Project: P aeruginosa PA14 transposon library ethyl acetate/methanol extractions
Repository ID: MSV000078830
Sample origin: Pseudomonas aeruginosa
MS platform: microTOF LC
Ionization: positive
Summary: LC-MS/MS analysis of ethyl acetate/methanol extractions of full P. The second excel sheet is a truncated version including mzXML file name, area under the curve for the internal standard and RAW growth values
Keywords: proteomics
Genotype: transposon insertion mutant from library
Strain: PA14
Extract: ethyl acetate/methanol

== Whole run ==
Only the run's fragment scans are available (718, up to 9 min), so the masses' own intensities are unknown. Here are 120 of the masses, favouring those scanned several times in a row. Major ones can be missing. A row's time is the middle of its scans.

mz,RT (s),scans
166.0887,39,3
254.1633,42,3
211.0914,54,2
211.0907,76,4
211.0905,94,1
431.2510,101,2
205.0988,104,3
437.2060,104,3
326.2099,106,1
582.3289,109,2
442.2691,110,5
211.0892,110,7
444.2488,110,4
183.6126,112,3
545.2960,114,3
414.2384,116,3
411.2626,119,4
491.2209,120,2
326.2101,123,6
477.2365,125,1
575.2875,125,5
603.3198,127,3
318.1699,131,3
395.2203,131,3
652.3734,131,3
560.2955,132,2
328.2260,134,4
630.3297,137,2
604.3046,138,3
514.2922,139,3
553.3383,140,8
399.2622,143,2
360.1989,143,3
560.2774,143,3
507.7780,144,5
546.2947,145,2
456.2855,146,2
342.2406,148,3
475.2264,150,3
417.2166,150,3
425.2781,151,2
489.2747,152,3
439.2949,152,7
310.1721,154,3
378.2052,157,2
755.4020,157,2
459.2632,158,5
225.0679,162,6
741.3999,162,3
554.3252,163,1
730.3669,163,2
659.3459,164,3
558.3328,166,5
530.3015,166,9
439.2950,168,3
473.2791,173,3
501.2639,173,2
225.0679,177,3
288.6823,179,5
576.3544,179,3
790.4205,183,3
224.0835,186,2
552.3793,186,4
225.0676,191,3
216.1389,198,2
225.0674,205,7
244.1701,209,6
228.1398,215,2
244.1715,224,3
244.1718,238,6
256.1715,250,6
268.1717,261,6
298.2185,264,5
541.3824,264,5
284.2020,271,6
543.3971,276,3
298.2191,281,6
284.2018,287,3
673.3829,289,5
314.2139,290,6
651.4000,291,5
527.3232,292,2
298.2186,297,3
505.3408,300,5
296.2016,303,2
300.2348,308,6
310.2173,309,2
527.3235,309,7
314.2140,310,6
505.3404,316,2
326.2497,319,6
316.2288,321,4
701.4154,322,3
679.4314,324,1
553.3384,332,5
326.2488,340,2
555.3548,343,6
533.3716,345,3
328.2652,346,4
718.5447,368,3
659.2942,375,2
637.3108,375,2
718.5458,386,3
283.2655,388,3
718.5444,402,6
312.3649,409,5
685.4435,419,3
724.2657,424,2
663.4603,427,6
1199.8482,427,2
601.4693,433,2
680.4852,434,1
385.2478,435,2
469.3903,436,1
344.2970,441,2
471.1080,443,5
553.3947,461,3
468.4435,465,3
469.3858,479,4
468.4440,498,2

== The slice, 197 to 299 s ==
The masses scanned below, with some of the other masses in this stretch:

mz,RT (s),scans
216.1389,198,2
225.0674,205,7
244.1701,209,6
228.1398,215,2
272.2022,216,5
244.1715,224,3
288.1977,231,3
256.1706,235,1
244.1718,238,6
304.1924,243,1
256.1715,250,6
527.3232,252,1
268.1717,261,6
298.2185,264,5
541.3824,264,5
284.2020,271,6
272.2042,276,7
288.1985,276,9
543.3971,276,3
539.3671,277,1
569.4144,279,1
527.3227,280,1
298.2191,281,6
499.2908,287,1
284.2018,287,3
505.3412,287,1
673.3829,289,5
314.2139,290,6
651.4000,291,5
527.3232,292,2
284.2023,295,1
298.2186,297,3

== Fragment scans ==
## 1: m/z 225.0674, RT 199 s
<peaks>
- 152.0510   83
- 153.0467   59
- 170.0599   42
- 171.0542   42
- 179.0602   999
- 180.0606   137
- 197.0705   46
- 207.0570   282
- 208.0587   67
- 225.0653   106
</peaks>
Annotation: phenazine-1-carboxylic acid, O=C(O)c1cccc2nc3ccccc3nc12; C13H8N2O2, [M+H]+. No standard was run. Confidence 0.95.
Peaks:
152.0510 C11H6N+ (C2H3NO2 lost)
170.0599 C11H8NO+ (C2HNO lost)
171.0542 C10H7N2O+ (C3H2O lost)
179.0602 C12H7N2+ (CH2O2 lost)
197.0705 C12H9N2O+ (CO lost)
207.0570 C13H7N2O+ (H2O lost)
225.0653 C13H9N2O2+ (precursor)
Candidates for C13H8N2O2 [M+H]+, with the chance of each:
phenazine-1-carboxylic acid, O=C(O)c1cccc2nc3ccccc3nc12 95%
other 5%

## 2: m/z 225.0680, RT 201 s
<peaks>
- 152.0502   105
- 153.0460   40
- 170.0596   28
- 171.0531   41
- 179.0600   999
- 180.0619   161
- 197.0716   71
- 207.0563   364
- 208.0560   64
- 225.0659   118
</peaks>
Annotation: phenazine-1-carboxylic acid, O=C(O)c1cccc2nc3ccccc3nc12; C13H8N2O2, [M+H]+. No standard was run. Confidence 0.96. Class: Diazanaphthalenes.
Peaks:
152.0502 C11H6N+ (C2H3NO2 lost)
179.0600 C12H7N2+ (CH2O2 lost)
197.0716 C12H9N2O+ (CO lost)
207.0563 C13H7N2O+ (H2O lost)
225.0659 C13H9N2O2+ (precursor)
Candidates for C13H8N2O2 [M+H]+, with the chance of each:
phenazine-1-carboxylic acid, O=C(O)c1cccc2nc3ccccc3nc12 96%
other 4%

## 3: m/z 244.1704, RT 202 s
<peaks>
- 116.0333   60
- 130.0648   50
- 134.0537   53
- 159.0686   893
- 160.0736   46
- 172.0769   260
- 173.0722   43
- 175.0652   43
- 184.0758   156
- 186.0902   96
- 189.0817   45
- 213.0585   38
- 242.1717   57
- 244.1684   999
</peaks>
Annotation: HHQ, CCCCCCCc1cc(=O)c2ccccc2[nH]1; C16H21NO, [M+H]+. No standard was run. Confidence 0.96. Class: Quinolines and derivatives.
Peaks:
130.0648 C9H8N+ (C7H14O lost)
172.0769 C11H10NO+ (C5H12 lost)
186.0902 C12H12NO+ (C4H10 lost)
244.1684 C16H22NO+ (precursor)
Candidates for C16H21NO [M+H]+, with the chance of each:
HHQ, CCCCCCCc1cc(=O)c2ccccc2[nH]1 96%
other 4%

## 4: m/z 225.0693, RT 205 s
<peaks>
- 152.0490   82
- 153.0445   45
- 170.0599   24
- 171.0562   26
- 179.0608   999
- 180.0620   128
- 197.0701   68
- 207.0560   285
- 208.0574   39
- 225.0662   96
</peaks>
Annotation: phenazine-1-carboxylic acid, O=C(O)c1cccc2nc3ccccc3nc12; C13H8N2O2, [M+H]+. No standard was run. Confidence 0.96. Class: Diazanaphthalenes.
Peaks:
152.0490 C11H6N+ (C2H3NO2 lost)
179.0608 C12H7N2+ (CH2O2 lost)
197.0701 C12H9N2O+ (CO lost)
207.0560 C13H7N2O+ (H2O lost)
225.0662 C13H9N2O2+ (precursor)
Candidates for C13H8N2O2 [M+H]+, with the chance of each:
phenazine-1-carboxylic acid, O=C(O)c1cccc2nc3ccccc3nc12 96%
other 4%

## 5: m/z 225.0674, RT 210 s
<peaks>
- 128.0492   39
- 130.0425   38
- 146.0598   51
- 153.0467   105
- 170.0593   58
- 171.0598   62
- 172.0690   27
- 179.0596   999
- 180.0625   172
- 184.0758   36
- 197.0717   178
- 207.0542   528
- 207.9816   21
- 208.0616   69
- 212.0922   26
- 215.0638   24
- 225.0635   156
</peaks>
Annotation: phenazine-1-carboxylic acid, O=C(O)c1cccc2nc3ccccc3nc12; C13H8N2O2, [M+H]+. No standard was run. Confidence 0.93. Class: Diazanaphthalenes.
Peaks:
170.0593 C11H8NO+ (C2HNO lost)
179.0596 C12H7N2+ (CH2O2 lost)
197.0717 C12H9N2O+ (CO lost)
207.0542 C13H7N2O+ (H2O lost)
225.0635 C13H9N2O2+ (precursor)
Candidates for C13H8N2O2 [M+H]+, with the chance of each:
phenazine-1-carboxylic acid, O=C(O)c1cccc2nc3ccccc3nc12 93%
other 7%

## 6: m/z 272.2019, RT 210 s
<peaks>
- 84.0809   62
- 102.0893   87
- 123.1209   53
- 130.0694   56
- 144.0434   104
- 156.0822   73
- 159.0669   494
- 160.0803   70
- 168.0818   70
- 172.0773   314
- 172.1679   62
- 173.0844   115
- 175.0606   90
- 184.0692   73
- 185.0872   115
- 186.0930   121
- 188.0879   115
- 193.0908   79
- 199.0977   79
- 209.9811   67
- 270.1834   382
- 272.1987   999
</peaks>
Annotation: Ion C18H26NO+, likely [M+H]+ of C18H25NO; structure open. Confidence 0.91. Class: Quinolines and derivatives.
Peaks:
84.0809 C5H10N+ (C13H16O lost)
144.0434 C9H6NO+ (C9H20 lost)
156.0822 C11H10N+ (C7H16O lost)
172.0773 C11H10NO+ (C7H16 lost)
172.1679 C10H22NO+ (C8H4 lost)
186.0930 C12H12NO+ (C6H14 lost)
272.1987 C18H26NO+ (precursor)
Candidates for C18H25NO [M+H]+, with the chance of each:
2-Nonylquinolin-4(1h)-One, CCCCCCCCCc1cc(=O)c2ccccc2[nH]1 8%
3-methyl-2-octyl-1H-quinolin-4-one, CCCCCCCCc1[nH]c2ccccc2c(=O)c1C 7%
other 85%

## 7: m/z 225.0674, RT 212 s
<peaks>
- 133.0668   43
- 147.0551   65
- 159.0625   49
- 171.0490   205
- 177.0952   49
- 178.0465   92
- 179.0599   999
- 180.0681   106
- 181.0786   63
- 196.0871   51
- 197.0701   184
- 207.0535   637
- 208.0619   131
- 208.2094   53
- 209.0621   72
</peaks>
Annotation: phenazine-1-carboxylic acid, O=C(O)c1cccc2nc3ccccc3nc12; C13H8N2O2, [M+H]+. No standard was run. Confidence 0.92. Class: Diazanaphthalenes.
Peaks:
179.0599 C12H7N2+ (CH2O2 lost)
197.0701 C12H9N2O+ (CO lost)
207.0535 C13H7N2O+ (H2O lost)
Candidates for C13H8N2O2 [M+H]+, with the chance of each:
phenazine-1-carboxylic acid, O=C(O)c1cccc2nc3ccccc3nc12 92%
other 8%

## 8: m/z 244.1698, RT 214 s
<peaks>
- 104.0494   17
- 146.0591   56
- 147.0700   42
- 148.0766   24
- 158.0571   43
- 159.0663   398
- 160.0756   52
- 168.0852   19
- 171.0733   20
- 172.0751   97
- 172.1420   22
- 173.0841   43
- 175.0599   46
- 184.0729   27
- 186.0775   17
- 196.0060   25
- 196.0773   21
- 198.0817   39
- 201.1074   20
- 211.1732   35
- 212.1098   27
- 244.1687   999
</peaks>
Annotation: HHQ, CCCCCCCc1cc(=O)c2ccccc2[nH]1; C16H21NO, [M+H]+. No standard was run. Confidence 0.93. Class: Quinolines and derivatives.
Peaks:
104.0494 C7H6N+ (C9H16O lost)
146.0591 C9H8NO+ (C7H14 lost)
148.0766 C9H10NO+ (C7H12 lost)
160.0756 C10H10NO+ (C6H12 lost)
172.0751 C11H10NO+ (C5H12 lost)
244.1687 C16H22NO+ (precursor)
Candidates for C16H21NO [M+H]+, with the chance of each:
HHQ, CCCCCCCc1cc(=O)c2ccccc2[nH]1 93%
other 7%

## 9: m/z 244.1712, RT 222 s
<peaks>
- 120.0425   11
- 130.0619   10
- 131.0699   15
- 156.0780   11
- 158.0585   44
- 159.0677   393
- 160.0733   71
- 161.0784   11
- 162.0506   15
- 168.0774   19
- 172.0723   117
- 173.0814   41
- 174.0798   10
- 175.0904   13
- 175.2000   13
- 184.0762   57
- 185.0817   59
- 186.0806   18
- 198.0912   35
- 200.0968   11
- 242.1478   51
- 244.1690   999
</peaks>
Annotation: HHQ, CCCCCCCc1cc(=O)c2ccccc2[nH]1; C16H21NO, [M+H]+. No standard was run. Confidence 0.95.
Peaks:
158.0585 C10H8NO+ (C6H14 lost)
244.1690 C16H22NO+ (precursor)
Candidates for C16H21NO [M+H]+, with the chance of each:
HHQ, CCCCCCCc1cc(=O)c2ccccc2[nH]1 95%
other 5%

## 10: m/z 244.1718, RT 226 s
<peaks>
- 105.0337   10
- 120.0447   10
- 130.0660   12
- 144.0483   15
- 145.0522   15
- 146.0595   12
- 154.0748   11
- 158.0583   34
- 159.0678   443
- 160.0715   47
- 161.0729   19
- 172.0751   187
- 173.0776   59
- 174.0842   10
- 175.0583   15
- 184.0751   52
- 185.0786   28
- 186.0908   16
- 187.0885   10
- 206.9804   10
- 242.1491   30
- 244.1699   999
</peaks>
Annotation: HHQ, CCCCCCCc1cc(=O)c2ccccc2[nH]1; C16H21NO, [M+H]+. No standard was run. Confidence 0.96. Class: Quinolines and derivatives.
Peaks:
158.0583 C10H8NO+ (C6H14 lost)
172.0751 C11H10NO+ (C5H12 lost)
244.1699 C16H22NO+ (precursor)
Candidates for C16H21NO [M+H]+, with the chance of each:
HHQ, CCCCCCCc1cc(=O)c2ccccc2[nH]1 96%
other 4%

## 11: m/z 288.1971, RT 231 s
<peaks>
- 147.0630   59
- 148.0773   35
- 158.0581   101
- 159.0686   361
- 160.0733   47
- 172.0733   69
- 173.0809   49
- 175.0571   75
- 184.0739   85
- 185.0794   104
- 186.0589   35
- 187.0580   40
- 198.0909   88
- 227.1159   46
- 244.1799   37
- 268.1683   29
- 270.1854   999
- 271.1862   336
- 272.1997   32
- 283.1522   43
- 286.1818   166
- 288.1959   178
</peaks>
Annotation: Ion formula C18H26NO2+; adduct and structure open. Confidence 1.00.
Peaks:
158.0581 C10H8NO+ (C8H18O lost)
270.1854 C18H24NO+ (H2O lost)
288.1959 C18H26NO2+ (precursor)

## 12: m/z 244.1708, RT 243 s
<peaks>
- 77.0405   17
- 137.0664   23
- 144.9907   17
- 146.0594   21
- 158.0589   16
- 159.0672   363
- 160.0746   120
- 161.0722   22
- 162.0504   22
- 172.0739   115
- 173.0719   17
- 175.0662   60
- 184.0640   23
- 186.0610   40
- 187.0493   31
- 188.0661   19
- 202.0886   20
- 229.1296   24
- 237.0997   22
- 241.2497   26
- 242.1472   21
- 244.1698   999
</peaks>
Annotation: HHQ, CCCCCCCc1cc(=O)c2ccccc2[nH]1; C16H21NO, [M+H]+. No standard was run. Confidence 0.91. Class: Quinolines and derivatives.
Peaks:
77.0405 C6H5+ phenyl
146.0594 C9H8NO+ (C7H14 lost)
158.0589 C10H8NO+ (C6H14 lost)
160.0746 C10H10NO+ (C6H12 lost)
172.0739 C11H10NO+ (C5H12 lost)
244.1698 C16H22NO+ (precursor)
Candidates for C16H21NO [M+H]+, with the chance of each:
HHQ, CCCCCCCc1cc(=O)c2ccccc2[nH]1 91%
other 9%

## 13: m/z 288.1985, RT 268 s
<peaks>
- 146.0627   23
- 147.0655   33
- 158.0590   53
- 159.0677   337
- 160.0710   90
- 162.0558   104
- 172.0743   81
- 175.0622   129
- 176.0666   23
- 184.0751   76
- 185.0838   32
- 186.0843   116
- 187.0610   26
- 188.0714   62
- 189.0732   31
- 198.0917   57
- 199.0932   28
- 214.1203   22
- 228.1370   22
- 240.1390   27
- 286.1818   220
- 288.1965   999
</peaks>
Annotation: Ion formula C18H26NO2+; adduct and structure open. Confidence 1.00. Class: Quinolines and derivatives.
Peaks:
158.0590 C10H8NO+ (C8H18O lost)
162.0558 C9H8NO2+ (C9H18 lost)
172.0743 C11H10NO+ (C7H16O lost)
188.0714 C11H10NO2+ (C7H16 lost)
214.1203 C14H16NO+ (C4H10O lost)
228.1370 C15H18NO+ (C3H8O lost)
240.1390 C16H18NO+
288.1965 C18H26NO2+ (precursor)

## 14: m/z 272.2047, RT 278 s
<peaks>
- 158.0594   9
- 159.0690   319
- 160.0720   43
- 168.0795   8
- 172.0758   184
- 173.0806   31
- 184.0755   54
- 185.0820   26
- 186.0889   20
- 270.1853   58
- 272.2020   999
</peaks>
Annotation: Ion formula C18H26NO+; adduct and structure open. Confidence 1.00. Class: Quinolines and derivatives. May be an in-source fragment.
Peaks:
172.0758 C11H10NO+ (C7H16 lost)
272.2020 C18H26NO+ (precursor)

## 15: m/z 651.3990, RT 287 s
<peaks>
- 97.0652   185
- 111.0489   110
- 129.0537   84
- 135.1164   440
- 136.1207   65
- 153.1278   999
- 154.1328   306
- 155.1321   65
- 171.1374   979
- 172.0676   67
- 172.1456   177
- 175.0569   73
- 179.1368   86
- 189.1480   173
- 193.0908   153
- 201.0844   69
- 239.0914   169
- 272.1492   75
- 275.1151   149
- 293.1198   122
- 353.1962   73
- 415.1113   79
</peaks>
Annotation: Ion C32H59O13+, likely [M+H]+ of C32H58O13; structure open. Confidence 0.95. Class: Fatty Acyls.
Peaks:
97.0652 C6H9O+
129.0537 C6H9O3+
135.1164 C10H15+
153.1278 C10H17O+
171.1374 C10H19O2+
189.1480 C10H21O3+
239.0914 C12H15O5+
275.1151 C12H19O7+
353.1962 C19H29O6+
Candidates for C32H58O13 [M+H]+, with the chance of each:
Rha-Rha-C10-C10, CCCCCCCC(CC(=O)O)OC(=O)CC(CCCCCCC)OC1OC(C)C(O)C(O)C1OC1OC(C)C(O)C(O)C1O 50%
CCCCCCCC(CC(=O)O)OC(=O)CC(CCCCCCC)OC1OC(C)C(O)C(OC2OC(C)C(O)C(O)C2O)C1O 8%
other 42%

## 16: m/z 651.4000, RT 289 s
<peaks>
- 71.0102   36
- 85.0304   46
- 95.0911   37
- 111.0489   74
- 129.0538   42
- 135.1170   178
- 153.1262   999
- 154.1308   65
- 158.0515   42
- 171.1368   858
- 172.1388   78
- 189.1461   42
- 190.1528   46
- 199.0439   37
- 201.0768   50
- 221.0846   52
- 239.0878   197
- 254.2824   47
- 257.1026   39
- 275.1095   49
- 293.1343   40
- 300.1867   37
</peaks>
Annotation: Ion formula C32H59O13+; adduct and structure open. Confidence 1.00. Class: Fatty Acyls.
Peaks:
129.0538 C6H9O3+
135.1170 C10H15+
153.1262 C10H17O+
171.1368 C10H19O2+
201.0768 C9H13O5+
239.0878 C19H11+
293.1343 C23H17+

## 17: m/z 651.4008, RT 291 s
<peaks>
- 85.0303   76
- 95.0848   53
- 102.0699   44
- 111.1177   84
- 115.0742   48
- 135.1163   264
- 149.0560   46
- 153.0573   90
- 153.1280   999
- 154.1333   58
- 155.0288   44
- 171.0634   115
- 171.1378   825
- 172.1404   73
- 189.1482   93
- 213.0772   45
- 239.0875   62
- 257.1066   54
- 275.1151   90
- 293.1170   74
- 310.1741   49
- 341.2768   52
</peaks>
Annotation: Ion C32H59O13+, likely [M+H]+ of C32H58O13; structure open. Confidence 0.97.
Peaks:
85.0303 C4H5O2+
95.0848 C7H11+
111.1177 C8H15+
115.0742 C6H11O2+
135.1163 C10H15+
153.1280 C10H17O+
171.0634 C8H11O4+
171.1378 C10H19O2+
189.1482 C10H21O3+
213.0772 C10H13O5+
239.0875 C19H11+
275.1151 C12H19O7+
293.1170 C19H17O3+
Candidates for C32H58O13 [M+H]+, with the chance of each:
Rha-Rha-C10-C10, CCCCCCCC(CC(=O)O)OC(=O)CC(CCCCCCC)OC1OC(C)C(O)C(O)C1OC1OC(C)C(O)C(O)C1O 50%
CCCCCCCC(CC(=O)O)OC(=O)CC(CCCCCCC)OC1OC(C)C(O)C(OC2OC(C)C(O)C(O)C2O)C1O 8%
other 42%

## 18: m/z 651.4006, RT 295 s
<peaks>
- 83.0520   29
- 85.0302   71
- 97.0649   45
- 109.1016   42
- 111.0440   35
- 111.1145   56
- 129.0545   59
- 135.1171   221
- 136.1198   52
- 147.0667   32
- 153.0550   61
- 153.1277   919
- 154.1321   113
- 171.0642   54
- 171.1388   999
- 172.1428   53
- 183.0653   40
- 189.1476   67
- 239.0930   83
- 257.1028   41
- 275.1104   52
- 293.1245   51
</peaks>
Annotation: Ion formula C32H59O13+; adduct and structure open. Confidence 1.00. Class: Fatty Acyls.
Peaks:
85.0302 C4H5O2+
97.0649 C6H9O+
109.1016 C8H13+
129.0545 C6H9O3+
135.1171 C10H15+
153.0550 C8H9O3+
153.1277 C10H17O+
171.0642 C8H11O4+
171.1388 C10H19O2+
189.1476 C10H21O3+
239.0930 C12H15O5+
257.1028 C12H17O6+
275.1104 C12H19O7+
293.1245 C12H21O8+

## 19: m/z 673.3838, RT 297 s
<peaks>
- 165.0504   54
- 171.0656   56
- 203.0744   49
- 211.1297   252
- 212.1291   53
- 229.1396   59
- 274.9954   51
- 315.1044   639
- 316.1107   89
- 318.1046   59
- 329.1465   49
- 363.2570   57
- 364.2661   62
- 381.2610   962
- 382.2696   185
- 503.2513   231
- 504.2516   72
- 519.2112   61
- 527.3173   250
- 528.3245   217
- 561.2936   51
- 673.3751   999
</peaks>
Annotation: Elutes with scan 15, and together they fit one molecule, C32H58O13, as [M+H]+ there and [M+Na]+ here. Tentatively Rha-Rha-C10-C10, CCCCCCCC(CC(=O)O)OC(=O)CC(CCCCCCC)OC1OC(C)C(O)C(O)C1OC1OC(C)C(O)C(O)C1O or a related isomer (C32H58O13, [M+Na]+). Confidence 0.64. Class: Fatty Acyls.
Peaks:
165.0504 C7H10NaO3+
171.0656 C8H11O4+
211.1297 C10H20NaO3+
229.1396 C10H22NaO4+
329.1465 C12H25O10+
363.2570 C22H35O4+
527.3173 C26H48NaO9+ (C6H10O4 lost)
673.3751 C32H58NaO13+ (precursor)

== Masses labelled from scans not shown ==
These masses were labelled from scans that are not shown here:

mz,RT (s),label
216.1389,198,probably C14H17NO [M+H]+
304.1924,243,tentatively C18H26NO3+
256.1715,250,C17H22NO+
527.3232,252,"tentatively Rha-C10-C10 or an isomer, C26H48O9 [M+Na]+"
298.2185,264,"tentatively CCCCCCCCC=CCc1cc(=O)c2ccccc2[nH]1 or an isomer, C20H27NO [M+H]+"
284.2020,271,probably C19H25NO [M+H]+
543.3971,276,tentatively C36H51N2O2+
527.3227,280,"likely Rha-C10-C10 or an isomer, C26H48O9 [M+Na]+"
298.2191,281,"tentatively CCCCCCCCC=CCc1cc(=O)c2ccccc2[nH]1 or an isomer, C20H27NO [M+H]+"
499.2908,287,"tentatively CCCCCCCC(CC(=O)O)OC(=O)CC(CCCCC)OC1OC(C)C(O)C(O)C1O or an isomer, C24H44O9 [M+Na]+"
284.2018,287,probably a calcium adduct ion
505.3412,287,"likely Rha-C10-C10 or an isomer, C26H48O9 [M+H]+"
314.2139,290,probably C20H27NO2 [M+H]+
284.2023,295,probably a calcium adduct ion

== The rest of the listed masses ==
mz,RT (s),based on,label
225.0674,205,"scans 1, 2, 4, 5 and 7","phenazine-1-carboxylic acid, C13H8N2O2 [M+H]+"
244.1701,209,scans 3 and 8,"HHQ, C16H21NO [M+H]+"
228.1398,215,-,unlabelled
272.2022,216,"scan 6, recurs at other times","probably C18H25NO [M+H]+ (perhaps background, or a peak's tail)"
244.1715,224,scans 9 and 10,"HHQ, C16H21NO [M+H]+"
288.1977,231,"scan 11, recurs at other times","C18H26NO2+ (perhaps background, or a peak's tail)"
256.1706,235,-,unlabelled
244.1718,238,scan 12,"HHQ, C16H21NO [M+H]+"
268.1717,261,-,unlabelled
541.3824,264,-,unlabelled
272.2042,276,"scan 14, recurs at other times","C18H26NO+ (perhaps background, or a peak's tail)"
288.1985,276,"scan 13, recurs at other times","C18H26NO2+ (perhaps background, or a peak's tail)"
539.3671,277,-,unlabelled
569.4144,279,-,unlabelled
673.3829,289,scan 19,"tentatively Rha-Rha-C10-C10 or an isomer, C32H58O13 [M+Na]+"
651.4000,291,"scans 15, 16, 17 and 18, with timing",probably [M+H]+ of the molecule that gives 673.3829 (tentatively Rha-Rha-C10-C10 or an isomer)
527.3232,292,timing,probably [M+Na]+ of the molecule that gives 505.3412 (likely Rha-C10-C10 or an isomer)
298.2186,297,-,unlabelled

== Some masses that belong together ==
- At 287 s, 2 masses probably come from one molecule, likely Rha-C10-C10 or an isomer (C26H48O9): 505.3412 [M+H]+ and 527.3232 [M+Na]+.
- At 289 s, 2 masses probably come from one molecule, tentatively Rha-Rha-C10-C10 or an isomer (C32H58O13): 673.3829 [M+Na]+ and 651.4000 [M+H]+.